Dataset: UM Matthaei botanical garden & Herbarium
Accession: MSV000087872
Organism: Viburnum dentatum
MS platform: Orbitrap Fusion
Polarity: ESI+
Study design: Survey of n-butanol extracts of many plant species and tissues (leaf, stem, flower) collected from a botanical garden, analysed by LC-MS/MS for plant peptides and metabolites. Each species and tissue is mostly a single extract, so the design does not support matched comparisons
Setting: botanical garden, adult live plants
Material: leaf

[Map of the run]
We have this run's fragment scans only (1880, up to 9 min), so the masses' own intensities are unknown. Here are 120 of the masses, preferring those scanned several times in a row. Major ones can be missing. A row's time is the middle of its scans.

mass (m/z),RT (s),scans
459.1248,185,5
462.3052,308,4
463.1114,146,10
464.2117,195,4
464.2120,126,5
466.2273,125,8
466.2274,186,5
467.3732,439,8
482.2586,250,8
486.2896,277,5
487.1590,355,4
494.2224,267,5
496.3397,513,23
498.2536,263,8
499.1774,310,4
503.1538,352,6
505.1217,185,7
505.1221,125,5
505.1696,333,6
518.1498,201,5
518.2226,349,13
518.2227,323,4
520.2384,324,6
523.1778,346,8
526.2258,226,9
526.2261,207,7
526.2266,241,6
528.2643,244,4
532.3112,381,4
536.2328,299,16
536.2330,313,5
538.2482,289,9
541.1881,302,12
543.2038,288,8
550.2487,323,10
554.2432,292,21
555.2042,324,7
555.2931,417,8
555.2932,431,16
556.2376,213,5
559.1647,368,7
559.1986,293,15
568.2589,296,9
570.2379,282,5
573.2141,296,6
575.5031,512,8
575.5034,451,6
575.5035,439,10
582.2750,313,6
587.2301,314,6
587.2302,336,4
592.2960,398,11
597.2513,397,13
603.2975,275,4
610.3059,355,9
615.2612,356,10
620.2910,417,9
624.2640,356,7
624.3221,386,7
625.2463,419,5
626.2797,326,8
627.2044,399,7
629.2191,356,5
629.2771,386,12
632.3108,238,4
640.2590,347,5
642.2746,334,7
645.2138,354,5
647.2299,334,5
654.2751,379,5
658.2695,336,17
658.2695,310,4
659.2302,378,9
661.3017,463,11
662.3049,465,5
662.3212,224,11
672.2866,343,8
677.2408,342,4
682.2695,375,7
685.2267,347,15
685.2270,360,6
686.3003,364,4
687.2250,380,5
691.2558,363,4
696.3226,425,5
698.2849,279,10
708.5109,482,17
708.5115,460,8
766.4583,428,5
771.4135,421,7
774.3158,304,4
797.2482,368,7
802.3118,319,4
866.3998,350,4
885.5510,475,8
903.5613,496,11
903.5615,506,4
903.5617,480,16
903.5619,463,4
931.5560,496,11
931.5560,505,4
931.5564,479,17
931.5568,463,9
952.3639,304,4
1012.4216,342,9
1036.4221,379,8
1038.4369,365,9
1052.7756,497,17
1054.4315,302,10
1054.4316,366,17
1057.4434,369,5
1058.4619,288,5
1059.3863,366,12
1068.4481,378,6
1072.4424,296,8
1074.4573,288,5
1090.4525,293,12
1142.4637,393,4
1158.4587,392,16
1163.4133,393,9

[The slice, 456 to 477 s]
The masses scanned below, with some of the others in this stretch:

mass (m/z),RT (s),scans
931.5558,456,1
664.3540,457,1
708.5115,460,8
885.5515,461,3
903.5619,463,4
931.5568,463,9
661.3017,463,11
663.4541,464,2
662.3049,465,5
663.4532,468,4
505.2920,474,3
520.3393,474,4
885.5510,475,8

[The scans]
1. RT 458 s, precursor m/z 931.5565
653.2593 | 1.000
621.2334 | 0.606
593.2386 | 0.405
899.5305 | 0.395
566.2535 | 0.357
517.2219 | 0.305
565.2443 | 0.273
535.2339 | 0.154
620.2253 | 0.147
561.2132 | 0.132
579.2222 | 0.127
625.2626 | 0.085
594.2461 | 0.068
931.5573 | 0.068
Best ion formula, uncertain: C56H75N4O8+. (p = 0.54).
Ranked candidates for C56H74N4O8 [M+H]+: C=CC1=C(C)C2=NC1=CC1=NC(=C(CC)C1=CO)C=C1N=C3C(=C1C)C(=O)OC(OC)(C(=O)OC)C3=C1NC(=C2)C(C)C1CCC(=O)OCC=C(C)CCCC(C)CCCC(C)CCCC(C)C, p=0.16 | C=CC1=C(C)C2=NC1=CC1=NC(=C(CC)C1=CO)C=C1N=C(C(C(=O)OC)=C1C)C(C(=O)C(=O)OC)=C1NC(=C2)C(C)C1CCC(=O)OCC=C(C)CCCC(C)CCCC(C)CCCC(C)C, p=0.13 | other, p=0.71
Peak formulas, by exact mass: m/z 517.2219 C31H33O7+ | m/z 561.2132 C33H29N4O5+ | m/z 565.2443 C33H33N4O5+ | m/z 566.2535 C35H36NO6+ | m/z 593.2386 C34H33N4O6+ | m/z 620.2253 C35H32N4O7+• | m/z 621.2334 C35H33N4O7+ | m/z 653.2593 C36H37N4O8+ | m/z 899.5305 C55H71N4O7+ (loss of CH4O) | m/z 931.5573 precursor

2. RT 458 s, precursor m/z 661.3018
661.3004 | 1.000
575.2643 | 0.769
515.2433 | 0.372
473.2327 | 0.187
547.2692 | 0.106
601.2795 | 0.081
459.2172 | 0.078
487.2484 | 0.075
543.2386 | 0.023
Tentative formulas, best first: C38H45O10+, score 0.11. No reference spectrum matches.

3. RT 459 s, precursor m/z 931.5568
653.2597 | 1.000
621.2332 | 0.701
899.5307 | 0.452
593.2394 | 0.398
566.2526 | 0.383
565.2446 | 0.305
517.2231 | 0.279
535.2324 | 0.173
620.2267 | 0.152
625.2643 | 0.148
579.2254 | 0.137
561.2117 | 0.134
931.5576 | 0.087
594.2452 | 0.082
Best ion formula, uncertain: C56H75N4O8+. (p = 0.54).
Ranked candidates for C56H74N4O8 [M+H]+: C=CC1=C(C)C2=NC1=CC1=NC(=C(CC)C1=CO)C=C1N=C3C(=C1C)C(=O)OC(OC)(C(=O)OC)C3=C1NC(=C2)C(C)C1CCC(=O)OCC=C(C)CCCC(C)CCCC(C)CCCC(C)C, p=0.16 | C=CC1=C(C)C2=NC1=CC1=NC(=C(CC)C1=CO)C=C1N=C(C(C(=O)OC)=C1C)C(C(=O)C(=O)OC)=C1NC(=C2)C(C)C1CCC(=O)OCC=C(C)CCCC(C)CCCC(C)CCCC(C)C, p=0.13 | other, p=0.71
Peak formulas, by exact mass: m/z 535.2324 C31H35O8+ | m/z 561.2117 C30H31N3O8+• | m/z 565.2446 C33H33N4O5+ | m/z 579.2254 C33H31N4O6+ | m/z 593.2394 C34H33N4O6+ | m/z 621.2332 C35H33N4O7+ | m/z 625.2643 C35H37N4O7+ | m/z 653.2597 C36H37N4O8+ | m/z 899.5307 C55H71N4O7+ (loss of CH4O) | m/z 931.5576 precursor

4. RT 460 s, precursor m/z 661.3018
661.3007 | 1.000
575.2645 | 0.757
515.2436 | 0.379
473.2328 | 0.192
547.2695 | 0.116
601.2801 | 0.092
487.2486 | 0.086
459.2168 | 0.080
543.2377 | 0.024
Tentative formulas, best first: C38H45O10+, score 0.10. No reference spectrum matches.

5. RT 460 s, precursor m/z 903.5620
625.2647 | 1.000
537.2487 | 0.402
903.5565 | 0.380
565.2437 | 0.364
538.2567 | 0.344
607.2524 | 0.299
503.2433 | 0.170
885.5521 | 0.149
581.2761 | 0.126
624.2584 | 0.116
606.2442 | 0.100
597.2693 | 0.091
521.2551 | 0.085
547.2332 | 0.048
[M+H]+ of C55H74N4O7; a weak lead is C=Cc1c(C)c2cc3nc(c4c5nc(cc6[nH]c(cc1[nH]2)c(C)c6CC)C(C)=C5C(=O)OC4(O)C(=O)OC)C(CCC(=O)OCC=C(C)CCCC(C)CCCC(C)CCCC(C)C)C3C or something close to it. (p = 0.62).
Peak formulas, by exact mass: m/z 537.2487 C32H33N4O4+ | m/z 538.2567 C29H36N3O7+ | m/z 547.2332 C33H31N4O4+ | m/z 565.2437 C33H33N4O5+ | m/z 581.2761 C34H37N4O5+ | m/z 597.2693 C34H37N4O6+ | m/z 624.2584 C35H36N4O7+• | m/z 625.2647 C35H37N4O7+ | m/z 885.5521 C55H73N4O6+ (loss of H2O) | m/z 903.5565 precursor

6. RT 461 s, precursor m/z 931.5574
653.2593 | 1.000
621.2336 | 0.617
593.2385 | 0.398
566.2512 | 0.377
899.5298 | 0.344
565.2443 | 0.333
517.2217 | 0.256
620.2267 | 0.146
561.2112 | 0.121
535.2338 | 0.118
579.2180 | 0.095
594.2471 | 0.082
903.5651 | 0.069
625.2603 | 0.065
Best ion formula, uncertain: C56H75N4O8+. (p = 0.54).
Ranked candidates for C56H74N4O8 [M+H]+: C=CC1=C(C)C2=NC1=CC1=NC(=C(CC)C1=CO)C=C1N=C3C(=C1C)C(=O)OC(OC)(C(=O)OC)C3=C1NC(=C2)C(C)C1CCC(=O)OCC=C(C)CCCC(C)CCCC(C)CCCC(C)C, p=0.16 | C=CC1=C(C)C2=NC1=CC1=NC(=C(CC)C1=CO)C=C1N=C(C(C(=O)OC)=C1C)C(C(=O)C(=O)OC)=C1NC(=C2)C(C)C1CCC(=O)OCC=C(C)CCCC(C)CCCC(C)CCCC(C)C, p=0.13 | other, p=0.71
Peak formulas, by exact mass: m/z 517.2217 C31H33O7+ | m/z 561.2112 C30H31N3O8+• | m/z 565.2443 C33H33N4O5+ | m/z 566.2512 C30H36N3O8+ | m/z 593.2385 C34H33N4O6+ | m/z 621.2336 C35H33N4O7+ | m/z 653.2593 C36H37N4O8+ | m/z 899.5298 C55H71N4O7+ (loss of CH4O) | m/z 903.5651 C55H75N4O7+ (loss of CO)

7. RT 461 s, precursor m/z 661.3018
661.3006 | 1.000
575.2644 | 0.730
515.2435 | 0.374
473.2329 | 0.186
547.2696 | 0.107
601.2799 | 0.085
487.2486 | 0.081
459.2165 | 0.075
Tentative formulas, best first: C38H45O10+, score 0.11. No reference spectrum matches.

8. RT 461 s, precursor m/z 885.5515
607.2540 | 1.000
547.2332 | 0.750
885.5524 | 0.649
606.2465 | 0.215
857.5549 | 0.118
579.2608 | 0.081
Comes out with scan 5, and together they fit one molecule, C55H74N4O7, as [M+H]+ there and [M+H-H2O]+ here. Going by this scan only: [M+H]+ of C55H72N4O6; a weak lead is Pheophytin-b, C=Cc1c(C)c2cc3nc(c4c5[nH]c(cc6nc(cc1[nH]2)C(C=O)=C6CC)c(C)c5C(=O)C4C(=O)OC)C(CCC(=O)OCC=C(C)CCCC(C)CCCC(C)CCCC(C)C)C3C or something close to it. (p = 0.67). Class: Tetrapyrroles and derivatives.
Peak formulas, by exact mass: m/z 547.2332 C33H31N4O4+ | m/z 579.2608 C34H35N4O5+ | m/z 606.2465 C35H34N4O6+• | m/z 607.2540 C35H35N4O6+ | m/z 885.5524 precursor

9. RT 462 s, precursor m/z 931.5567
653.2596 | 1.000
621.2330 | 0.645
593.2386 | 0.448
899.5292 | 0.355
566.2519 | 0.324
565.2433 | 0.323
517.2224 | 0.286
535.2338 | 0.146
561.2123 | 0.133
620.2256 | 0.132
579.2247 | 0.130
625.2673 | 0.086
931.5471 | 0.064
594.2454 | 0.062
Best ion formula, uncertain: C56H75N4O8+. (p = 0.54).
Ranked candidates for C56H74N4O8 [M+H]+: C=CC1=C(C)C2=NC1=CC1=NC(=C(CC)C1=CO)C=C1N=C3C(=C1C)C(=O)OC(OC)(C(=O)OC)C3=C1NC(=C2)C(C)C1CCC(=O)OCC=C(C)CCCC(C)CCCC(C)CCCC(C)C, p=0.16 | C=CC1=C(C)C2=NC1=CC1=NC(=C(CC)C1=CO)C=C1N=C(C(C(=O)OC)=C1C)C(C(=O)C(=O)OC)=C1NC(=C2)C(C)C1CCC(=O)OCC=C(C)CCCC(C)CCCC(C)CCCC(C)C, p=0.13 | other, p=0.71
Peak formulas, by exact mass: m/z 561.2123 C33H29N4O5+ | m/z 565.2433 C33H33N4O5+ | m/z 566.2519 C30H36N3O8+ | m/z 579.2247 C33H31N4O6+ | m/z 593.2386 C34H33N4O6+ | m/z 620.2256 C35H32N4O7+• | m/z 621.2330 C35H33N4O7+ | m/z 625.2673 C35H37N4O7+ | m/z 653.2596 C36H37N4O8+

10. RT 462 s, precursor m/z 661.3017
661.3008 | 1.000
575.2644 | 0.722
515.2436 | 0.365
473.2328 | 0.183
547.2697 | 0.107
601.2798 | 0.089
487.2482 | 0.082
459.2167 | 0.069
Tentative formulas, best first: C38H45O10+, score 0.11. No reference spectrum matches.

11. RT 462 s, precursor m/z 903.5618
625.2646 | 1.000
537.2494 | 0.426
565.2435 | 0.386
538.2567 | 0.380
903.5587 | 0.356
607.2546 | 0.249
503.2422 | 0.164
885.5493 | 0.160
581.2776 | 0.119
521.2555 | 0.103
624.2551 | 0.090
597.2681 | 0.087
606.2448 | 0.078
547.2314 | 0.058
[M+H]+ of C55H74N4O7; a weak lead is C=Cc1c(C)c2cc3nc(c4c5nc(cc6[nH]c(cc1[nH]2)c(C)c6CC)C(C)=C5C(=O)OC4(O)C(=O)OC)C(CCC(=O)OCC=C(C)CCCC(C)CCCC(C)CCCC(C)C)C3C or something close to it. (p = 0.62).
Peak formulas, by exact mass: m/z 537.2494 C32H33N4O4+ | m/z 538.2567 C29H36N3O7+ | m/z 565.2435 C33H33N4O5+ | m/z 581.2776 C34H37N4O5+ | m/z 607.2546 C35H35N4O6+ | m/z 625.2646 C35H37N4O7+ | m/z 903.5587 precursor

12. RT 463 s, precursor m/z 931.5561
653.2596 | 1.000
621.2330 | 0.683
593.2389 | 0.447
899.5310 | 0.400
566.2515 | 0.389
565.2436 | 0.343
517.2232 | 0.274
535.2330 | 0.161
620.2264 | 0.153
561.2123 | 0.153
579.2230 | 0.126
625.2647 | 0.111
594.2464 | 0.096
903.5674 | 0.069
Best ion formula, uncertain: C56H75N4O8+. (p = 0.54).
Ranked candidates for C56H74N4O8 [M+H]+: C=CC1=C(C)C2=NC1=CC1=NC(=C(CC)C1=CO)C=C1N=C3C(=C1C)C(=O)OC(OC)(C(=O)OC)C3=C1NC(=C2)C(C)C1CCC(=O)OCC=C(C)CCCC(C)CCCC(C)CCCC(C)C, p=0.16 | C=CC1=C(C)C2=NC1=CC1=NC(=C(CC)C1=CO)C=C1N=C(C(C(=O)OC)=C1C)C(C(=O)C(=O)OC)=C1NC(=C2)C(C)C1CCC(=O)OCC=C(C)CCCC(C)CCCC(C)CCCC(C)C, p=0.13 | other, p=0.71
Peak formulas, by exact mass: m/z 561.2123 C33H29N4O5+ | m/z 565.2436 C33H33N4O5+ | m/z 566.2515 C30H36N3O8+ | m/z 579.2230 C33H31N4O6+ | m/z 593.2389 C34H33N4O6+ | m/z 621.2330 C35H33N4O7+ | m/z 625.2647 C35H37N4O7+ | m/z 653.2596 C36H37N4O8+ | m/z 899.5310 C55H71N4O7+ (loss of CH4O)

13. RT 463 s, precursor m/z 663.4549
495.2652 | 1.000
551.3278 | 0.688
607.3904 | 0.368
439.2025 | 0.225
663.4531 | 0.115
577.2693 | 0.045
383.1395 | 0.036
Tris(2,4-di-tert-butylphenyl)phosphate, C42H63O4P, [M+H]+, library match (level 2). SMILES c1c(C(C)(C)C)ccc(OP(=O)(Oc2ccc(C(C)(C)C)cc2C(C)(C)C)Oc2ccc(C(C)(C)C)cc2C(C)(C)C)c1C(C)(C)C Regioisomers cannot be ruled out by MS2.
Peak formulas, by exact mass: m/z 439.2025 C26H32O4P+ | m/z 495.2652 C30H40O4P+ | m/z 551.3278 C34H48O4P+ | m/z 607.3904 C38H56O4P+ (loss of C4H8) | m/z 663.4531 precursor

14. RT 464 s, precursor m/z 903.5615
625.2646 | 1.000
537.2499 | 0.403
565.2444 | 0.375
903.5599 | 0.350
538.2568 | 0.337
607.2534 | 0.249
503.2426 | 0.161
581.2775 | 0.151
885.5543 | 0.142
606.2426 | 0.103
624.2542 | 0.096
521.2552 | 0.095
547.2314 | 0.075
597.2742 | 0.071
[M+H]+ of C55H74N4O7; a weak lead is C=Cc1c(C)c2cc3nc(c4c5nc(cc6[nH]c(cc1[nH]2)c(C)c6CC)C(C)=C5C(=O)OC4(O)C(=O)OC)C(CCC(=O)OCC=C(C)CCCC(C)CCCC(C)CCCC(C)C)C3C or something close to it. (p = 0.63). Class: Tetrapyrroles and derivatives.
Peak formulas, by exact mass: m/z 503.2426 C31H35O6+ | m/z 537.2499 C32H33N4O4+ | m/z 538.2568 C29H36N3O7+ | m/z 565.2444 C33H33N4O5+ | m/z 581.2775 C34H37N4O5+ | m/z 625.2646 C35H37N4O7+ | m/z 885.5543 C55H73N4O6+ (loss of H2O) | m/z 903.5599 precursor

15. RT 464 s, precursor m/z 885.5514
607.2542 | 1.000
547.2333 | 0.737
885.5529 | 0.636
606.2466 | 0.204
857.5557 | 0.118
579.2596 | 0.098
Elutes with scan 5, and together they fit one molecule, C55H74N4O7, as [M+H]+ there and [M+H-H2O]+ here. Without that clue: [M+H]+ of C55H72N4O6; a weak lead is Pheophytin-b, C=Cc1c(C)c2cc3nc(c4c5[nH]c(cc6nc(cc1[nH]2)C(C=O)=C6CC)c(C)c5C(=O)C4C(=O)OC)C(CCC(=O)OCC=C(C)CCCC(C)CCCC(C)CCCC(C)C)C3C or something close to it. (p = 0.67).
Peak formulas, by exact mass: m/z 547.2333 C33H31N4O4+ | m/z 579.2596 C34H35N4O5+ | m/z 606.2466 C35H34N4O6+• | m/z 607.2542 C35H35N4O6+ | m/z 857.5557 C54H73N4O5+ (loss of CO) | m/z 885.5529 precursor

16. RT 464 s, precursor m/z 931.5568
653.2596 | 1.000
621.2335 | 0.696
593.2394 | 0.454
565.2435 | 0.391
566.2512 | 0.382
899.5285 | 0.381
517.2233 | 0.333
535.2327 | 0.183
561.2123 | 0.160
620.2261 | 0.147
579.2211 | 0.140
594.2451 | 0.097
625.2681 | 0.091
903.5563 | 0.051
Best ion formula, uncertain: C56H75N4O8+. (p = 0.54).
Ranked candidates for C56H74N4O8 [M+H]+: C=CC1=C(C)C2=NC1=CC1=NC(=C(CC)C1=CO)C=C1N=C3C(=C1C)C(=O)OC(OC)(C(=O)OC)C3=C1NC(=C2)C(C)C1CCC(=O)OCC=C(C)CCCC(C)CCCC(C)CCCC(C)C, p=0.16 | C=CC1=C(C)C2=NC1=CC1=NC(=C(CC)C1=CO)C=C1N=C(C(C(=O)OC)=C1C)C(C(=O)C(=O)OC)=C1NC(=C2)C(C)C1CCC(=O)OCC=C(C)CCCC(C)CCCC(C)CCCC(C)C, p=0.13 | other, p=0.71
Peak formulas, by exact mass: m/z 561.2123 C33H29N4O5+ | m/z 565.2435 C33H33N4O5+ | m/z 566.2512 C30H36N3O8+ | m/z 593.2394 C34H33N4O6+ | m/z 620.2261 C35H32N4O7+• | m/z 621.2335 C35H33N4O7+ | m/z 653.2596 C36H37N4O8+

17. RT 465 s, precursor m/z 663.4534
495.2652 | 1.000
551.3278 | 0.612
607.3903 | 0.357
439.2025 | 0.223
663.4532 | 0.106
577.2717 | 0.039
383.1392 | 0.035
Putatively Tris(2,4-di-tert-butylphenyl)phosphate (C42H63O4P, [M+H]+): C(C)(C)(C)c1ccc(OP(=O)(Oc2ccc(C(C)(C)C)cc2C(C)(C)C)Oc2ccc(C(C)(C)C)cc2C(C)(C)C)c(C(C)(C)C)c1. Belongs to Organic acids and derivatives > Organic phosphoric acids and derivatives.
Peak formulas, by exact mass: m/z 439.2025 C26H32O4P+ | m/z 495.2652 C30H40O4P+ | m/z 551.3278 C34H48O4P+ | m/z 607.3903 C38H56O4P+ (loss of C4H8) | m/z 663.4532 precursor

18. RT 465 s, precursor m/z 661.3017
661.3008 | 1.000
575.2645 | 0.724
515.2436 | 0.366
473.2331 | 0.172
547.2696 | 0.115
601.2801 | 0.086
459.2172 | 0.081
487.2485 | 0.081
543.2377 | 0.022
Tentative formulas, best first: C38H45O10+, score 0.10. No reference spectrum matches.

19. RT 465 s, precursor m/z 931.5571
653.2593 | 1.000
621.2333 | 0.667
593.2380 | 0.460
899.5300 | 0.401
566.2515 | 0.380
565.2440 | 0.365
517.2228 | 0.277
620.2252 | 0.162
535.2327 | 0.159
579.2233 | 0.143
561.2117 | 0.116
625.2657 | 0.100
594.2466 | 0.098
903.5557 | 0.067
Best ion formula, uncertain: C56H75N4O8+. (p = 0.54).
Ranked candidates for C56H74N4O8 [M+H]+: C=CC1=C(C)C2=NC1=CC1=NC(=C(CC)C1=CO)C=C1N=C3C(=C1C)C(=O)OC(OC)(C(=O)OC)C3=C1NC(=C2)C(C)C1CCC(=O)OCC=C(C)CCCC(C)CCCC(C)CCCC(C)C, p=0.16 | C=CC1=C(C)C2=NC1=CC1=NC(=C(CC)C1=CO)C=C1N=C(C(C(=O)OC)=C1C)C(C(=O)C(=O)OC)=C1NC(=C2)C(C)C1CCC(=O)OCC=C(C)CCCC(C)CCCC(C)CCCC(C)C, p=0.13 | other, p=0.71
Peak formulas, by exact mass: m/z 561.2117 C30H31N3O8+• | m/z 565.2440 C33H33N4O5+ | m/z 566.2515 C30H36N3O8+ | m/z 579.2233 C33H31N4O6+ | m/z 593.2380 C34H33N4O6+ | m/z 620.2252 C35H32N4O7+• | m/z 621.2333 C35H33N4O7+ | m/z 625.2657 C35H37N4O7+ | m/z 653.2593 C36H37N4O8+ | m/z 899.5300 C55H71N4O7+ (loss of CH4O)

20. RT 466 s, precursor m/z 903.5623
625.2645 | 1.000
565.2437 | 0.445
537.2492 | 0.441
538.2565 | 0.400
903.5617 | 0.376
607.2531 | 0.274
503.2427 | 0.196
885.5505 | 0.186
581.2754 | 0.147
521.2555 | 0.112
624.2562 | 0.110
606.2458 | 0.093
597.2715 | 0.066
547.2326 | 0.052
[M+H]+ of C55H74N4O7; a weak lead is C=Cc1c(C)c2cc3nc(c4c5nc(cc6[nH]c(cc1[nH]2)c(C)c6CC)C(C)=C5C(=O)OC4(O)C(=O)OC)C(CCC(=O)OCC=C(C)CCCC(C)CCCC(C)CCCC(C)C)C3C or something close to it. (p = 0.62). Class: Tetrapyrroles and derivatives.
Peak formulas, by exact mass: m/z 503.2427 C31H35O6+ | m/z 537.2492 C32H33N4O4+ | m/z 538.2565 C29H36N3O7+ | m/z 565.2437 C33H33N4O5+ | m/z 581.2754 C34H37N4O5+ | m/z 597.2715 C34H37N4O6+ | m/z 624.2562 C35H36N4O7+• | m/z 625.2645 C35H37N4O7+ | m/z 885.5505 C55H73N4O6+ (loss of H2O) | m/z 903.5617 precursor

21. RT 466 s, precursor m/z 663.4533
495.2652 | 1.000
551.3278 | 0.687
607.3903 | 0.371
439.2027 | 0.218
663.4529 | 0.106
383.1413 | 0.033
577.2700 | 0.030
[M+H]+ of Tris(2,4-di-tert-butylphenyl)phosphate (C42H63O4P); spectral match. CC(C)(C)c1ccc(OP(=O)(Oc2ccc(C(C)(C)C)cc2C(C)(C)C)Oc2ccc(C(C)(C)C)cc2C(C)(C)C)c(C(C)(C)C)c1.
Peak formulas, by exact mass: m/z 383.1413 C22H24O4P+ | m/z 439.2027 C26H32O4P+ | m/z 495.2652 C30H40O4P+ | m/z 551.3278 C34H48O4P+ | m/z 607.3903 C38H56O4P+ (loss of C4H8) | m/z 663.4529 precursor

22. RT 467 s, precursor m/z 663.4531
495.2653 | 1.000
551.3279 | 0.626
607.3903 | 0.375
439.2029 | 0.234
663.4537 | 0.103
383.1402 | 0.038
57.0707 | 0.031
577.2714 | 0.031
Putatively Tris(2,4-di-tert-butylphenyl)phosphate (C42H63O4P, [M+H]+): CC(C)(C)c1ccc(OP(=O)(Oc2ccc(C(C)(C)C)cc2C(C)(C)C)Oc2ccc(C(C)(C)C)cc2C(C)(C)C)c(C(C)(C)C)c1. Compound class: Organic acids and derivatives > Organic phosphoric acids and derivatives.
Peak formulas, by exact mass: m/z 383.1402 C22H24O4P+ | m/z 439.2029 C26H32O4P+ | m/z 495.2653 C30H40O4P+ | m/z 551.3279 C34H48O4P+ | m/z 607.3903 C38H56O4P+ (loss of C4H8) | m/z 663.4537 precursor

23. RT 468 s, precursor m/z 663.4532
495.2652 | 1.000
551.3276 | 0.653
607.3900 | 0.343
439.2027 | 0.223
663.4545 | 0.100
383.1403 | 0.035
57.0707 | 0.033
[M+H]+, C42H63O4P, CC(C)(C)c1ccc(OP(=O)(Oc2ccc(C(C)(C)C)cc2C(C)(C)C)Oc2ccc(C(C)(C)C)cc2C(C)(C)C)c(C(C)(C)C)c1, Tris(2,4-di-tert-butylphenyl)phosphate [level 2].
Peak formulas, by exact mass: m/z 383.1403 C22H24O4P+ | m/z 439.2027 C26H32O4P+ | m/z 495.2652 C30H40O4P+ | m/z 551.3276 C34H48O4P+ | m/z 607.3900 C38H56O4P+ (loss of C4H8) | m/z 663.4545 precursor

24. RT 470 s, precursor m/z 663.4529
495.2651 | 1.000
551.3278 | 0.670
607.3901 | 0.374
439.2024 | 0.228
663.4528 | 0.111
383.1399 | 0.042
[M+H]+, C42H63O4P, CC(C)(C)c1ccc(OP(=O)(Oc2ccc(C(C)(C)C)cc2C(C)(C)C)Oc2ccc(C(C)(C)C)cc2C(C)(C)C)c(C(C)(C)C)c1, Tris(2,4-di-tert-butylphenyl)phosphate [level 2]. Class: Organic acids and derivatives / Organic phosphoric acids and derivatives.
Peak formulas, by exact mass: m/z 383.1399 C22H24O4P+ | m/z 439.2024 C26H32O4P+ | m/z 495.2651 C30H40O4P+ | m/z 551.3278 C34H48O4P+ | m/z 607.3901 C38H56O4P+ (loss of C4H8) | m/z 663.4528 precursor

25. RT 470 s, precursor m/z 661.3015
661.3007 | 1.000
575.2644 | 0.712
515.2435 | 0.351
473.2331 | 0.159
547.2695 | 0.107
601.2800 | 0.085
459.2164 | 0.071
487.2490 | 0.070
Tentative formulas, best first: C38H45O10+, score 0.13. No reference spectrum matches.

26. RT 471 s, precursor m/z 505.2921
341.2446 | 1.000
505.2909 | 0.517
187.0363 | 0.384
C30H42NaO5+; most likely C30H42O5 as [M+Na]+. No structure assigned. (p = 0.94).
Peak formulas, by exact mass: m/z 187.0363 C9H8NaO3+ | m/z 341.2446 C21H34NaO2+ | m/z 505.2909 precursor

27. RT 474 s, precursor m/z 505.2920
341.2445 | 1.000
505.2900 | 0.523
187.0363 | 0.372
C30H42NaO5+; most likely C30H42O5 as [M+Na]+. No structure assigned. (p = 0.94).
Peak formulas, by exact mass: m/z 187.0363 C9H8NaO3+ | m/z 341.2445 C21H34NaO2+ | m/z 505.2900 precursor

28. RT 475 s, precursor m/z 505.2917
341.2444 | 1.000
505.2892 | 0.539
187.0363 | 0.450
Tentative formulas, best first: C25H46O8P+, score 0.58; C30H42NaO5+, score 0.13. Top candidate: [M+H]+ of C25H45O8P. If C25H46O8P+: fragments: 341.2444 C16H38O5P+, 187.0363 C4H12O6P+. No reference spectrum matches.

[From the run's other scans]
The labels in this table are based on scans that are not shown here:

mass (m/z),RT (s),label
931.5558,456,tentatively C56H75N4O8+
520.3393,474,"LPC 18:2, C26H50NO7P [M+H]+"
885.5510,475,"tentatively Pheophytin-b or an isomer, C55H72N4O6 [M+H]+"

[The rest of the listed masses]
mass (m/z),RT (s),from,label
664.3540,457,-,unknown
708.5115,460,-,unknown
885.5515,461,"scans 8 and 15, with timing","tentatively Pheophytin-b or an isomer, C55H72N4O6 [M+H]+, though it may just be [M+H-H2O]+ of the molecule that gives 903.5619 (C55H74N4O7)"
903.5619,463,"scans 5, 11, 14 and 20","tentatively C=Cc1c(C)c2cc3nc(c4c5nc(cc6[nH]c(cc1[nH]2)c(C)c6CC)C(C)=C5C(=O)OC4(O)C(=O)OC)C(CCC(=O)OCC=C(C)CCCC(C)CCCC(C)CCCC(C)C)C3C or an isomer, C55H74N4O7 [M+H]+"
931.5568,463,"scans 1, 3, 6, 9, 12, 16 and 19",tentatively C56H75N4O8+
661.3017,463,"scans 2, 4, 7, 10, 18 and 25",unknown
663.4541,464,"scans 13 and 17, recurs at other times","putatively Tris(2,4-di-tert-butylphenyl)phosphate, C42H63O4P [M+H]+, usually a lab contaminant (perhaps background, or a peak's tail)"
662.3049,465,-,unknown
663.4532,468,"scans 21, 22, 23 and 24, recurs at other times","putatively Tris(2,4-di-tert-butylphenyl)phosphate, C42H63O4P [M+H]+, usually a lab contaminant (perhaps background, or a peak's tail)"
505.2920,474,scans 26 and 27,probably C30H42O5 [M+Na]+